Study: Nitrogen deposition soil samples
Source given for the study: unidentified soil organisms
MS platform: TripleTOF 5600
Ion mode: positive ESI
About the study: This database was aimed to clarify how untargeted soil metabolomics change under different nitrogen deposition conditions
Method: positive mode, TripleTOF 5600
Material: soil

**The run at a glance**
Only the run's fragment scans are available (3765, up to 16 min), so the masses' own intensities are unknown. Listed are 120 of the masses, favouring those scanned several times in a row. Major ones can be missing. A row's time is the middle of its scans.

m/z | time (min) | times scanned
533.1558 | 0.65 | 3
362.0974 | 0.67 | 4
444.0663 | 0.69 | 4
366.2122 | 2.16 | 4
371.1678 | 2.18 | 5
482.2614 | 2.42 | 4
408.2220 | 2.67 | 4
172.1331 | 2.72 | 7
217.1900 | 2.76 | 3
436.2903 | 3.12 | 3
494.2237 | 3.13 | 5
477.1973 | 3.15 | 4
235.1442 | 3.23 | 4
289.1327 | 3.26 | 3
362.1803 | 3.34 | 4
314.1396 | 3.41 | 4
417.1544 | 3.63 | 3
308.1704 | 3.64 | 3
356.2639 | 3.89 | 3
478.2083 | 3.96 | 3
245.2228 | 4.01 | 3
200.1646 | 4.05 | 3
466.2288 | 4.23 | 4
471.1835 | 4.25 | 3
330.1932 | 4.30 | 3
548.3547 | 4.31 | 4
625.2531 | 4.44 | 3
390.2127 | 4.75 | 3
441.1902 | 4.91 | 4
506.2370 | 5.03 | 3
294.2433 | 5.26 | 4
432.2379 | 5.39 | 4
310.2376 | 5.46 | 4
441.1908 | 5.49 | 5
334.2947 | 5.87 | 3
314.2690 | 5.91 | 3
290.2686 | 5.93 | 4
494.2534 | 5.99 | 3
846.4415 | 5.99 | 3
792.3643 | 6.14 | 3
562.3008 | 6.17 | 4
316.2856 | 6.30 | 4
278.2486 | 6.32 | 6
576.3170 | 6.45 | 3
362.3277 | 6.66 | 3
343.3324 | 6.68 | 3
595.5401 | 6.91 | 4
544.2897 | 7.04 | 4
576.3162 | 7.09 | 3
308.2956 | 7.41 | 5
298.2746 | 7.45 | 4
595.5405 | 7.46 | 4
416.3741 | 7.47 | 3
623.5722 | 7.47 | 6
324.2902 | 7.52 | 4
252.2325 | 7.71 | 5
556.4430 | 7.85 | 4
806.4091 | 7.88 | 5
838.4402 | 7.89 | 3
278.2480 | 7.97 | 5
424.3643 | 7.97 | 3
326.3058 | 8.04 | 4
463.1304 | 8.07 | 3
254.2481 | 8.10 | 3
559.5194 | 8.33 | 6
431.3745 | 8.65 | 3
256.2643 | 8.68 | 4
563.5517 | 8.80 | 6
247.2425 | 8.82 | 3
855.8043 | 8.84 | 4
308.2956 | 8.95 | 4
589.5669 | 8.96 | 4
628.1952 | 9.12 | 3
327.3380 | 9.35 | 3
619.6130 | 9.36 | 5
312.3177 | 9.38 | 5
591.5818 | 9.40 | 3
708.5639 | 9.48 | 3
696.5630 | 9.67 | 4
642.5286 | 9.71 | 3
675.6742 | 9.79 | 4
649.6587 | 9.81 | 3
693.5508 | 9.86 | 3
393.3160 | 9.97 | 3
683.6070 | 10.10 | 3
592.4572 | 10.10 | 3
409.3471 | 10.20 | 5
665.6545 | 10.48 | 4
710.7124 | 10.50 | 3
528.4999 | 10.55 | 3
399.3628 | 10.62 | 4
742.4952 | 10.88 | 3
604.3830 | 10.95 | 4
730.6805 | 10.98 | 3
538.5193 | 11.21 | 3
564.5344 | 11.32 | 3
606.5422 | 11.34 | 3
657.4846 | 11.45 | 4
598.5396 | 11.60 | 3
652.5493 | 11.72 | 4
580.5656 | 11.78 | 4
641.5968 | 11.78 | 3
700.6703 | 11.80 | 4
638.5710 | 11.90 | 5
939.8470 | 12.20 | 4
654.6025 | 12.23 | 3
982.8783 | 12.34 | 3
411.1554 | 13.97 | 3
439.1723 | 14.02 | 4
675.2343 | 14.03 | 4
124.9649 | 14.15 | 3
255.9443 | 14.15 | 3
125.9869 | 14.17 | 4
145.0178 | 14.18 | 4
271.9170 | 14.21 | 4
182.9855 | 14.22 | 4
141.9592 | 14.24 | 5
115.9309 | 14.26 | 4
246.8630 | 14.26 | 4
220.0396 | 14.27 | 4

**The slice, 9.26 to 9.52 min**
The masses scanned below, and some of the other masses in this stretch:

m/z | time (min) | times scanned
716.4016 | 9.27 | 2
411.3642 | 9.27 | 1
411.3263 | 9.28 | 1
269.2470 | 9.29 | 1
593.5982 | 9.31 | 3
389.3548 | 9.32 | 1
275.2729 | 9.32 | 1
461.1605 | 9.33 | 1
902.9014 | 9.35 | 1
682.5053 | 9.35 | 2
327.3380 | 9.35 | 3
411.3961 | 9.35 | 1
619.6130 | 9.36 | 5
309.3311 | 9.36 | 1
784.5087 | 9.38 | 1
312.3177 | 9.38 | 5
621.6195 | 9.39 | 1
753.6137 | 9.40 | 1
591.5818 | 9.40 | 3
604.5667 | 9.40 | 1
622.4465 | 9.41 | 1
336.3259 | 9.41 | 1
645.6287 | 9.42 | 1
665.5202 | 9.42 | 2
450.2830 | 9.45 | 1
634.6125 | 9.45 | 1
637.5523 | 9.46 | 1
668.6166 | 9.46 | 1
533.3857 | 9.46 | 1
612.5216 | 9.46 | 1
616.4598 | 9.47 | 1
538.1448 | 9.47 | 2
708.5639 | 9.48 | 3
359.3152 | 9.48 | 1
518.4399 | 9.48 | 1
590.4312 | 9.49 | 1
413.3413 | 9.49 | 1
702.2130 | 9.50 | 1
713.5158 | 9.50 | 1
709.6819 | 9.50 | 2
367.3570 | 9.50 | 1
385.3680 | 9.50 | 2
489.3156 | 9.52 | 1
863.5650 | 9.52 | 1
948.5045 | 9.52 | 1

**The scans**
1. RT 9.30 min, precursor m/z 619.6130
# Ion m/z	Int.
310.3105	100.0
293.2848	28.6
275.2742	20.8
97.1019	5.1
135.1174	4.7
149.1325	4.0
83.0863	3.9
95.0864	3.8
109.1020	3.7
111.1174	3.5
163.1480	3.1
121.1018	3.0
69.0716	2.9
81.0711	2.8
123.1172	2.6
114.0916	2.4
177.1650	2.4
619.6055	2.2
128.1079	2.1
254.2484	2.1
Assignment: Ion formula C40H79N2O2+; adduct and structure open. Confidence 0.93.
Peak formulas, by exact mass:
- 97.1019 = C7H13+
- 135.1174 = C10H15+
- 275.2742 = C20H35+
- 293.2848 = C20H37O+
- 310.3105 = C20H40NO+

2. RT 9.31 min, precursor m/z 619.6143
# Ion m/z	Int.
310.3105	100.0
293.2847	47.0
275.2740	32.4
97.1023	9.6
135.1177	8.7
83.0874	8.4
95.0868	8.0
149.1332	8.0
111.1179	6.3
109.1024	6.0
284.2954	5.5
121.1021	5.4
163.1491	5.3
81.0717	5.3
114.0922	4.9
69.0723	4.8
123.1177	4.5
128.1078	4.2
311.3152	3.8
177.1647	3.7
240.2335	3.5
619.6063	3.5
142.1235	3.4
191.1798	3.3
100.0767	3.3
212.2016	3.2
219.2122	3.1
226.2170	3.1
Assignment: Ion formula C40H79N2O2+; adduct and structure open. Confidence 0.93.
Peak formulas, by exact mass:
- 95.0868 = C7H11+
- 97.1023 = C7H13+
- 109.1024 = C8H13+
- 111.1179 = C8H15+
- 114.0922 = C6H12NO+
- 121.1021 = C9H13+
- 123.1177 = C9H15+
- 128.1078 = C7H14NO+
- 135.1177 = C10H15+
- 149.1332 = C11H17+
- 163.1491 = C12H19+
- 275.2740 = C20H35+
- 284.2954 = C18H38NO+
- 293.2847 = C20H37O+
- 310.3105 = C20H40NO+

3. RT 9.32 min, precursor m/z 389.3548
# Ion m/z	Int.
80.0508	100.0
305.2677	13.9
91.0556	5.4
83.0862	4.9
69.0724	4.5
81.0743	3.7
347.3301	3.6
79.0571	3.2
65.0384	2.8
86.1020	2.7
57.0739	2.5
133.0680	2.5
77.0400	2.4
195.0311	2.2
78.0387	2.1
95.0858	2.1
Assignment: Likely formula C25H45N2O ([M]+, ion C25H45N2O+). Confidence 0.92.
Structure candidates for C25H45N2O [M]+, most likely first:
- 0.06 CCCCCCCCCCCCCCCCCCC(=O)NC[n+]1ccccc1 (in silico)
- 0.05 N-octadecyl-2-pyridin-1-ium-1-ylacetamide, CCCCCCCCCCCCCCCCCCNC(=O)C[n+]1ccccc1
- 0.89 none of these
Peak formulas, by exact mass:
- 80.0508 = C5H6N+
- 83.0862 = C6H11+
- 91.0556 = C7H7+

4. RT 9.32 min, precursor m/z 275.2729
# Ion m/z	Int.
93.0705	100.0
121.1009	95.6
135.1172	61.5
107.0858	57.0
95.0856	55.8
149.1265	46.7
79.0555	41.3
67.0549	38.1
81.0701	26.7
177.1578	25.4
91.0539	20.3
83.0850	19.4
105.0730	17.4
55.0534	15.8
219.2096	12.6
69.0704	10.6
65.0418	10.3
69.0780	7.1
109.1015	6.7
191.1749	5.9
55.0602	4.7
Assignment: Ion formula C20H35+; adduct and structure open. Confidence 1.00.
Structure candidates for C20H36O [M+H-H2O]+, most likely first:
- 0.06 icosa-9,11,14-trien-8-ol, CCCCCC=CCC=CC=CC(O)CCCCCCC
- 0.04 6R,7S-Epoxy-3Z,9Z-eicosadiene, CCC=CCC1OC1CC=CCCCCCCCCCC
- 0.90 none of these
Peak formulas, by exact mass:
- 55.0534 = C4H7+
- 67.0549 = C5H7+
- 69.0704 = C5H9+
- 79.0555 = C6H7+ loss of C14H28
- 81.0701 = C6H9+ loss of C14H26
- 83.0850 = C6H11+ loss of C14H24
- 91.0539 = C7H7+ loss of C13H28
- 93.0705 = C7H9+ loss of C13H26
- 95.0856 = C7H11+ loss of C13H24
- 107.0858 = C8H11+ loss of C12H24
- 109.1015 = C8H13+ loss of C12H22
- 121.1009 = C9H13+ loss of C11H22
- 135.1172 = C10H15+ loss of C10H20
- 219.2096 = C16H27+ loss of C4H8

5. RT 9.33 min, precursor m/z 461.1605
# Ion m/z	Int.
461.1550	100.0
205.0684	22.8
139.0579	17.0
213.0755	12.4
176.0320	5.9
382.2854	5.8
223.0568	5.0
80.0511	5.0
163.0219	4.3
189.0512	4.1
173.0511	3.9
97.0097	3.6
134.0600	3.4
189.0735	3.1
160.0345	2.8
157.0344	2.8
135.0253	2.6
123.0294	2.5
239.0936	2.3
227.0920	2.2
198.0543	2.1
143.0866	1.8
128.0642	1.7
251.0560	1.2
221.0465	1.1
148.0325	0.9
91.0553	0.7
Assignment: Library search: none. Formula: undetermined. By mass alone: 143.0866 C11H11+, 80.0511 C5H6N+.

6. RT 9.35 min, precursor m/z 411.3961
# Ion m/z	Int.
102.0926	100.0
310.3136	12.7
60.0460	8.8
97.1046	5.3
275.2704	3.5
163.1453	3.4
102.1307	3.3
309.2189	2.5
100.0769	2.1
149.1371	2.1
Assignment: Ion formula C25H51N2O2+; adduct and structure open. Confidence 0.99.
Peak formulas, by exact mass:
- 60.0460 = C2H6NO+
- 102.0926 = C5H12NO+
- 310.3136 = C20H40NO+ loss of C5H11NO

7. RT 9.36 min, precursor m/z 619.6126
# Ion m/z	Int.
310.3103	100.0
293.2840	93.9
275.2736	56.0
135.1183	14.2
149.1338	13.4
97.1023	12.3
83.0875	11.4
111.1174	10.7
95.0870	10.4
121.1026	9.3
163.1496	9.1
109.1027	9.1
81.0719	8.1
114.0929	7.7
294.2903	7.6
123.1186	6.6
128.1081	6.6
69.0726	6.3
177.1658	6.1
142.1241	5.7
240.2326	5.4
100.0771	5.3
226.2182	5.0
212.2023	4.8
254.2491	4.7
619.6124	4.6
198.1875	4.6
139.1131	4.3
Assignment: Ion formula C40H79N2O2+; adduct and structure open. Confidence 0.93.
Peak formulas, by exact mass:
- 95.0870 = C7H11+
- 97.1023 = C7H13+
- 100.0771 = C5H10NO+
- 109.1027 = C8H13+
- 111.1174 = C8H15+
- 114.0929 = C6H12NO+
- 121.1026 = C9H13+
- 123.1186 = C9H15+
- 128.1081 = C7H14NO+
- 135.1183 = C10H15+
- 139.1131 = C9H15O+
- 142.1241 = C8H16NO+
- 149.1338 = C11H17+
- 163.1496 = C12H19+
- 177.1658 = C13H21+
- 198.1875 = C12H24NO+
- 212.2023 = C13H26NO+
- 226.2182 = C14H28NO+
- 240.2326 = C15H30NO+
- 254.2491 = C16H32NO+
- 275.2736 = C20H35+
- 293.2840 = C20H37O+
- 310.3103 = C20H40NO+
- 619.6124 = C40H79N2O2+ precursor

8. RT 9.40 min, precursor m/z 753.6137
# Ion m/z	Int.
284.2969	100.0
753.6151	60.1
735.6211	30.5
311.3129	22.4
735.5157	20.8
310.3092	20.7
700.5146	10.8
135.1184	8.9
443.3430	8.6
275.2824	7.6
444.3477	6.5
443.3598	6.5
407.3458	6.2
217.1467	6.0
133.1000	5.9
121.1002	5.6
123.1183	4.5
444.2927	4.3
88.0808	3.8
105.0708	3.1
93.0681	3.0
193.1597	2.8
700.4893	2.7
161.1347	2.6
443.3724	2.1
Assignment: Tentative composition C45H82N2NaO5+. This ion alone may not settle the call. Confidence 0.79.
Peak formulas, by exact mass:
- 123.1183 = C9H15+
- 135.1184 = C10H15+
- 284.2969 = C18H38NO+
- 310.3092 = C20H40NO+
- 443.3430 = C22H48N2NaO5+
- 753.6151 = C45H82N2NaO5+ precursor

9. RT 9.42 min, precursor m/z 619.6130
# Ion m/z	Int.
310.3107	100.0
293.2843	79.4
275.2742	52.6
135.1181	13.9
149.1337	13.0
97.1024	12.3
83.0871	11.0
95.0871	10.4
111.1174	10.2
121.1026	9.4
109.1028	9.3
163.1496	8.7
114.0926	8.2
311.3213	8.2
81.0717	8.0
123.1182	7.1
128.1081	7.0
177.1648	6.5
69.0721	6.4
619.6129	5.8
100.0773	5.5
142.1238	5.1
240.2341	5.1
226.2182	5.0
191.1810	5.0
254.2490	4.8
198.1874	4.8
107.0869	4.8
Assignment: Ion formula C40H79N2O2+; adduct and structure open. Confidence 0.93.
Peak formulas, by exact mass:
- 83.0871 = C6H11+
- 95.0871 = C7H11+
- 97.1024 = C7H13+
- 100.0773 = C5H10NO+
- 107.0869 = C8H11+
- 109.1028 = C8H13+
- 111.1174 = C8H15+
- 114.0926 = C6H12NO+
- 121.1026 = C9H13+
- 123.1182 = C9H15+
- 128.1081 = C7H14NO+
- 135.1181 = C10H15+
- 142.1238 = C8H16NO+
- 149.1337 = C11H17+
- 163.1496 = C12H19+
- 177.1648 = C13H21+
- 191.1810 = C14H23+
- 198.1874 = C12H24NO+
- 226.2182 = C14H28NO+
- 240.2341 = C15H30NO+
- 254.2490 = C16H32NO+
- 275.2742 = C20H35+
- 293.2843 = C20H37O+
- 310.3107 = C20H40NO+
- 619.6129 = C40H79N2O2+ precursor

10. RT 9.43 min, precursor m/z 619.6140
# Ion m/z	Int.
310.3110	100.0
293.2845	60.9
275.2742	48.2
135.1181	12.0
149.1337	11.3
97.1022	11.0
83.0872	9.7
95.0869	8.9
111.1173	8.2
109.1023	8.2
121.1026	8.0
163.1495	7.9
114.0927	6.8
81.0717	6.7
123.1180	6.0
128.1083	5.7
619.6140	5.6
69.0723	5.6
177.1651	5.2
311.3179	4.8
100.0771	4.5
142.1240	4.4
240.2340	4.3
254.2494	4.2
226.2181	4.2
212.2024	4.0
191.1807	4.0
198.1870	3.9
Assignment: Ion formula C40H79N2O2+; adduct and structure open. Confidence 0.93.
Peak formulas, by exact mass:
- 83.0872 = C6H11+
- 95.0869 = C7H11+
- 97.1022 = C7H13+
- 100.0771 = C5H10NO+
- 109.1023 = C8H13+
- 111.1173 = C8H15+
- 114.0927 = C6H12NO+
- 121.1026 = C9H13+
- 123.1180 = C9H15+
- 128.1083 = C7H14NO+
- 135.1181 = C10H15+
- 142.1240 = C8H16NO+
- 149.1337 = C11H17+
- 163.1495 = C12H19+
- 177.1651 = C13H21+
- 212.2024 = C13H26NO+
- 226.2181 = C14H28NO+
- 240.2340 = C15H30NO+
- 254.2494 = C16H32NO+
- 275.2742 = C20H35+
- 293.2845 = C20H37O+
- 310.3110 = C20H40NO+
- 619.6140 = C40H79N2O2+ precursor

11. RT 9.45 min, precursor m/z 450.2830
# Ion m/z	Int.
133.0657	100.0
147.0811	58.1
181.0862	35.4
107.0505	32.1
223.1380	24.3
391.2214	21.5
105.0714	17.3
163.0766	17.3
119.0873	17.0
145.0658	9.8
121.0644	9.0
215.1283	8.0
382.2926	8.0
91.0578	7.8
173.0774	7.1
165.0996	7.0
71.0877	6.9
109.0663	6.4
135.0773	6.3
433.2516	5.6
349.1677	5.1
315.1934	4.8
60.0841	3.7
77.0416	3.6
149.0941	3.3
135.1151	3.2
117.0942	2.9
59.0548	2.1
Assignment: Ion formula C25H40NO6+; adduct and structure open. Confidence 0.99. Likely class: Benzene and substituted derivatives.
Peak formulas, by exact mass:
- 105.0714 = C8H9+
- 107.0505 = C7H7O+
- 109.0663 = C7H9O+
- 119.0873 = C9H11+
- 121.0644 = C8H9O+
- 133.0657 = C9H9O+
- 145.0658 = C10H9O+
- 147.0811 = C10H11O+
- 163.0766 = C10H11O2+
- 181.0862 = C10H13O3+
- 215.1283 = C11H19O4+
- 315.1934 = C20H27O3+ loss of C5H13NO3
- 349.1677 = C19H25O6+ loss of C6H15N

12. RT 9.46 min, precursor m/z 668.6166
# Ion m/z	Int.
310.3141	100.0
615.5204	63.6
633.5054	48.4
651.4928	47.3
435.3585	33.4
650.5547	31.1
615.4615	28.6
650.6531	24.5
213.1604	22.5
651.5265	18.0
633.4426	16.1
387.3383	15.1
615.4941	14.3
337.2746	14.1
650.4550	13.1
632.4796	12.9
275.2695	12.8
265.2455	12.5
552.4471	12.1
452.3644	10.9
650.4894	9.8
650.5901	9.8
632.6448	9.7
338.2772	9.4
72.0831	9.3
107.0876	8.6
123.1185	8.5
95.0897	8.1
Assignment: Tentative composition C41H82NO5+. Some main peaks are unassigned, so the spectrum may be mixed.

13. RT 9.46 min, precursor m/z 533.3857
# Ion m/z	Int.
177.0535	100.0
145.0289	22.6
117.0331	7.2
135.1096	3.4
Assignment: [M+H]+ of C32H52O6; probably COc1cc(C=CC(=O)OCCCCCCCCCCCCCCCCCCCCCC(=O)O)ccc1O or a near isomer. Confidence 0.71. Likely class: Cinnamic acids and derivatives.
Peak formulas, by exact mass:
- 117.0331 = C8H5O+
- 145.0289 = C9H5O2+
- 177.0535 = C10H9O3+

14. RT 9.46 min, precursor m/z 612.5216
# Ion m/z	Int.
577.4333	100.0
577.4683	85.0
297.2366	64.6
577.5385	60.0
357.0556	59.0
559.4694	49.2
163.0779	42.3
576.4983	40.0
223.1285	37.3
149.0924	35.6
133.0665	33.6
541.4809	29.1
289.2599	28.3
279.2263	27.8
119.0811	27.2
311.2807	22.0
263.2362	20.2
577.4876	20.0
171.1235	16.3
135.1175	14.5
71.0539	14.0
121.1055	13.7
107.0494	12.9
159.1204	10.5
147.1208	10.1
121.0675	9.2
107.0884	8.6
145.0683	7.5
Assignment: Tentative composition C36H70NO6+.

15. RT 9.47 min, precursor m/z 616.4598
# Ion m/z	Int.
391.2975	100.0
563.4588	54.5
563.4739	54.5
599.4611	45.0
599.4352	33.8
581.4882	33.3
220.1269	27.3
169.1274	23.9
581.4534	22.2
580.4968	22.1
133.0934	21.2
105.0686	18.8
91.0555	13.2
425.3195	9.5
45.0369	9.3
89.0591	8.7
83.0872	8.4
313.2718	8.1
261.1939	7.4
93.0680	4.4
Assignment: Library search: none. Formula: undetermined. Mass differences fit NH3 to 599.4352. By mass alone: 89.0591 C4H9O2+, 83.0872 C6H11+.

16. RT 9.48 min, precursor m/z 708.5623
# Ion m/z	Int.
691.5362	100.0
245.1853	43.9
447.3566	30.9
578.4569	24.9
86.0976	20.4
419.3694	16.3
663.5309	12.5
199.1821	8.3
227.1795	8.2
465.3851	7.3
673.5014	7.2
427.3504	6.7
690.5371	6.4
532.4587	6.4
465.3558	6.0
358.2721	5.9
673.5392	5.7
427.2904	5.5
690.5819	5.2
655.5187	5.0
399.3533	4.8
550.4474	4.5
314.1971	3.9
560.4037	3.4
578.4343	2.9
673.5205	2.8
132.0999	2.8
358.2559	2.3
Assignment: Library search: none. Tentative formulas, best first: C44H74N3O4+, score 0.25. Mass differences fit NH3 to 691.5362. By mass alone: 86.0976 C5H12N+.

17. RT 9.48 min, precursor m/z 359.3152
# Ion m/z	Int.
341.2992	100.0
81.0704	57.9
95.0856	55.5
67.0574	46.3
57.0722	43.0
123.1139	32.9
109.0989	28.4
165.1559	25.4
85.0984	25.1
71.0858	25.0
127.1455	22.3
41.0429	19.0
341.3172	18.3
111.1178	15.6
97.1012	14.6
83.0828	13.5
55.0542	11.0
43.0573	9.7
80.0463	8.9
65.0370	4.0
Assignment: Ion formula C21H43O4+; adduct and structure open. A better scan would help confirm this. Some main peaks are unassigned, so the spectrum may be mixed.

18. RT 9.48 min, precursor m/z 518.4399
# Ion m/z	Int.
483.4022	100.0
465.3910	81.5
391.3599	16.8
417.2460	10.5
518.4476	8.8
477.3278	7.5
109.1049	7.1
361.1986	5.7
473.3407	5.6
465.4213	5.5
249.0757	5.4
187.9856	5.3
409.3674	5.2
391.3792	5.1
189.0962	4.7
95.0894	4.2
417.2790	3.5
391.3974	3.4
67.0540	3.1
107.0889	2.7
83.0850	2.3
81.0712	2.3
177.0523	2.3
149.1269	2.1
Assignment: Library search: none. Tentative formulas, best first: C29H60NO6+, score 0.54. Top candidate: [M+NH4]+ of C29H56O6. Under C29H60NO6+: assigned product ions: 483.4022 C29H55O5+, 465.3910 C29H53O4+, 409.3674 C26H49O3+, 391.3599 C26H47O2+. Mass differences fit H2O + NH3 to 483.4022.

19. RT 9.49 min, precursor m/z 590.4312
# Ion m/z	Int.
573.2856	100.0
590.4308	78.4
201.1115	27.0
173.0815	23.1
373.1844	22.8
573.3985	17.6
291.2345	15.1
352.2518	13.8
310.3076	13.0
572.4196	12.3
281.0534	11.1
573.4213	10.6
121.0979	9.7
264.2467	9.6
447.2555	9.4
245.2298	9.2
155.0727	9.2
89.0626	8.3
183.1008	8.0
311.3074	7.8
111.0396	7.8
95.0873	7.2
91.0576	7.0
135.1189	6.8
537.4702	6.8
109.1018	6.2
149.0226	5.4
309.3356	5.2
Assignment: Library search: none. Formula: undetermined. Mass differences fit H2O to 572.4196. By mass alone: 109.1018 C8H13+.

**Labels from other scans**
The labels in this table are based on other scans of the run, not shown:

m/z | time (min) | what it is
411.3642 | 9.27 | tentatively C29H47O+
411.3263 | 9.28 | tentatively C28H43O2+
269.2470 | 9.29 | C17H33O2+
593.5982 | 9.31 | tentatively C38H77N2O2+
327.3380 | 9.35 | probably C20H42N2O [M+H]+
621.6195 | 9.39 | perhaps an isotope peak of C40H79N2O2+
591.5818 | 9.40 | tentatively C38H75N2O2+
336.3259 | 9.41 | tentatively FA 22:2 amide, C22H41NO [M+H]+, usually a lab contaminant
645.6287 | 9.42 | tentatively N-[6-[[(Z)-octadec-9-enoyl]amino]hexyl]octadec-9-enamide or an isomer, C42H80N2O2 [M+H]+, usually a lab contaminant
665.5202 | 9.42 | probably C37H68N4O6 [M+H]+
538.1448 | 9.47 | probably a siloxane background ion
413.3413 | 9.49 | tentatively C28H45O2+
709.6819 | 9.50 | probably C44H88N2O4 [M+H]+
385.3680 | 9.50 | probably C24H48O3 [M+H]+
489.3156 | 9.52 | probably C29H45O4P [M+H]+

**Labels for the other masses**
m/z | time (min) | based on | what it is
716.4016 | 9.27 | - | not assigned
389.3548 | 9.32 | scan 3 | probably C25H45N2O [M]+
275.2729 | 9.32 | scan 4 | C20H35+
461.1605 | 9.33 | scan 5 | not assigned
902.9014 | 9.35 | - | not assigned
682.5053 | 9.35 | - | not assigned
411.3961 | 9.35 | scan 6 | C25H51N2O2+
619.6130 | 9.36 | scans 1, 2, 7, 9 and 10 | C40H79N2O2+
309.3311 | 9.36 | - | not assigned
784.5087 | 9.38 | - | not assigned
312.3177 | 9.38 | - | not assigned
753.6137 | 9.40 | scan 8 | tentatively C45H82N2NaO5+
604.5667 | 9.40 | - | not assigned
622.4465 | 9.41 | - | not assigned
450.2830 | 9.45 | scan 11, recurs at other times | C25H40NO6+ (perhaps background, or a peak's tail)
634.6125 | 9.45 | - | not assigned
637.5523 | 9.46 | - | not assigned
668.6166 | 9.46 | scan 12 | tentatively C41H82NO5+ (the spectrum may be mixed)
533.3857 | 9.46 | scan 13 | likely COc1cc(C=CC(=O)OCCCCCCCCCCCCCCCCCCCCCC(=O)O)ccc1O or an isomer, C32H52O6 [M+H]+
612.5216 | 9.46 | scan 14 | tentatively C36H70NO6+
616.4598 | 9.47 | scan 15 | not assigned
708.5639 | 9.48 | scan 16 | not assigned
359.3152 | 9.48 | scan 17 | probably C21H43O4+ (the spectrum may be mixed)
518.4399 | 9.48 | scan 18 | not assigned
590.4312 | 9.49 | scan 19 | not assigned
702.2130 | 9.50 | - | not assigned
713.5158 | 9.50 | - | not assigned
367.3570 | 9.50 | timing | probably [M+H-H2O]+ of the molecule that gives 385.3680 (C24H48O3)
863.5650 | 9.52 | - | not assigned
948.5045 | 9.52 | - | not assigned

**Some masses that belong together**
- At 9.50 min, 2 masses probably come from one molecule, C24H48O3: 385.3680 [M+H]+ and 367.3570 [M+H-H2O]+.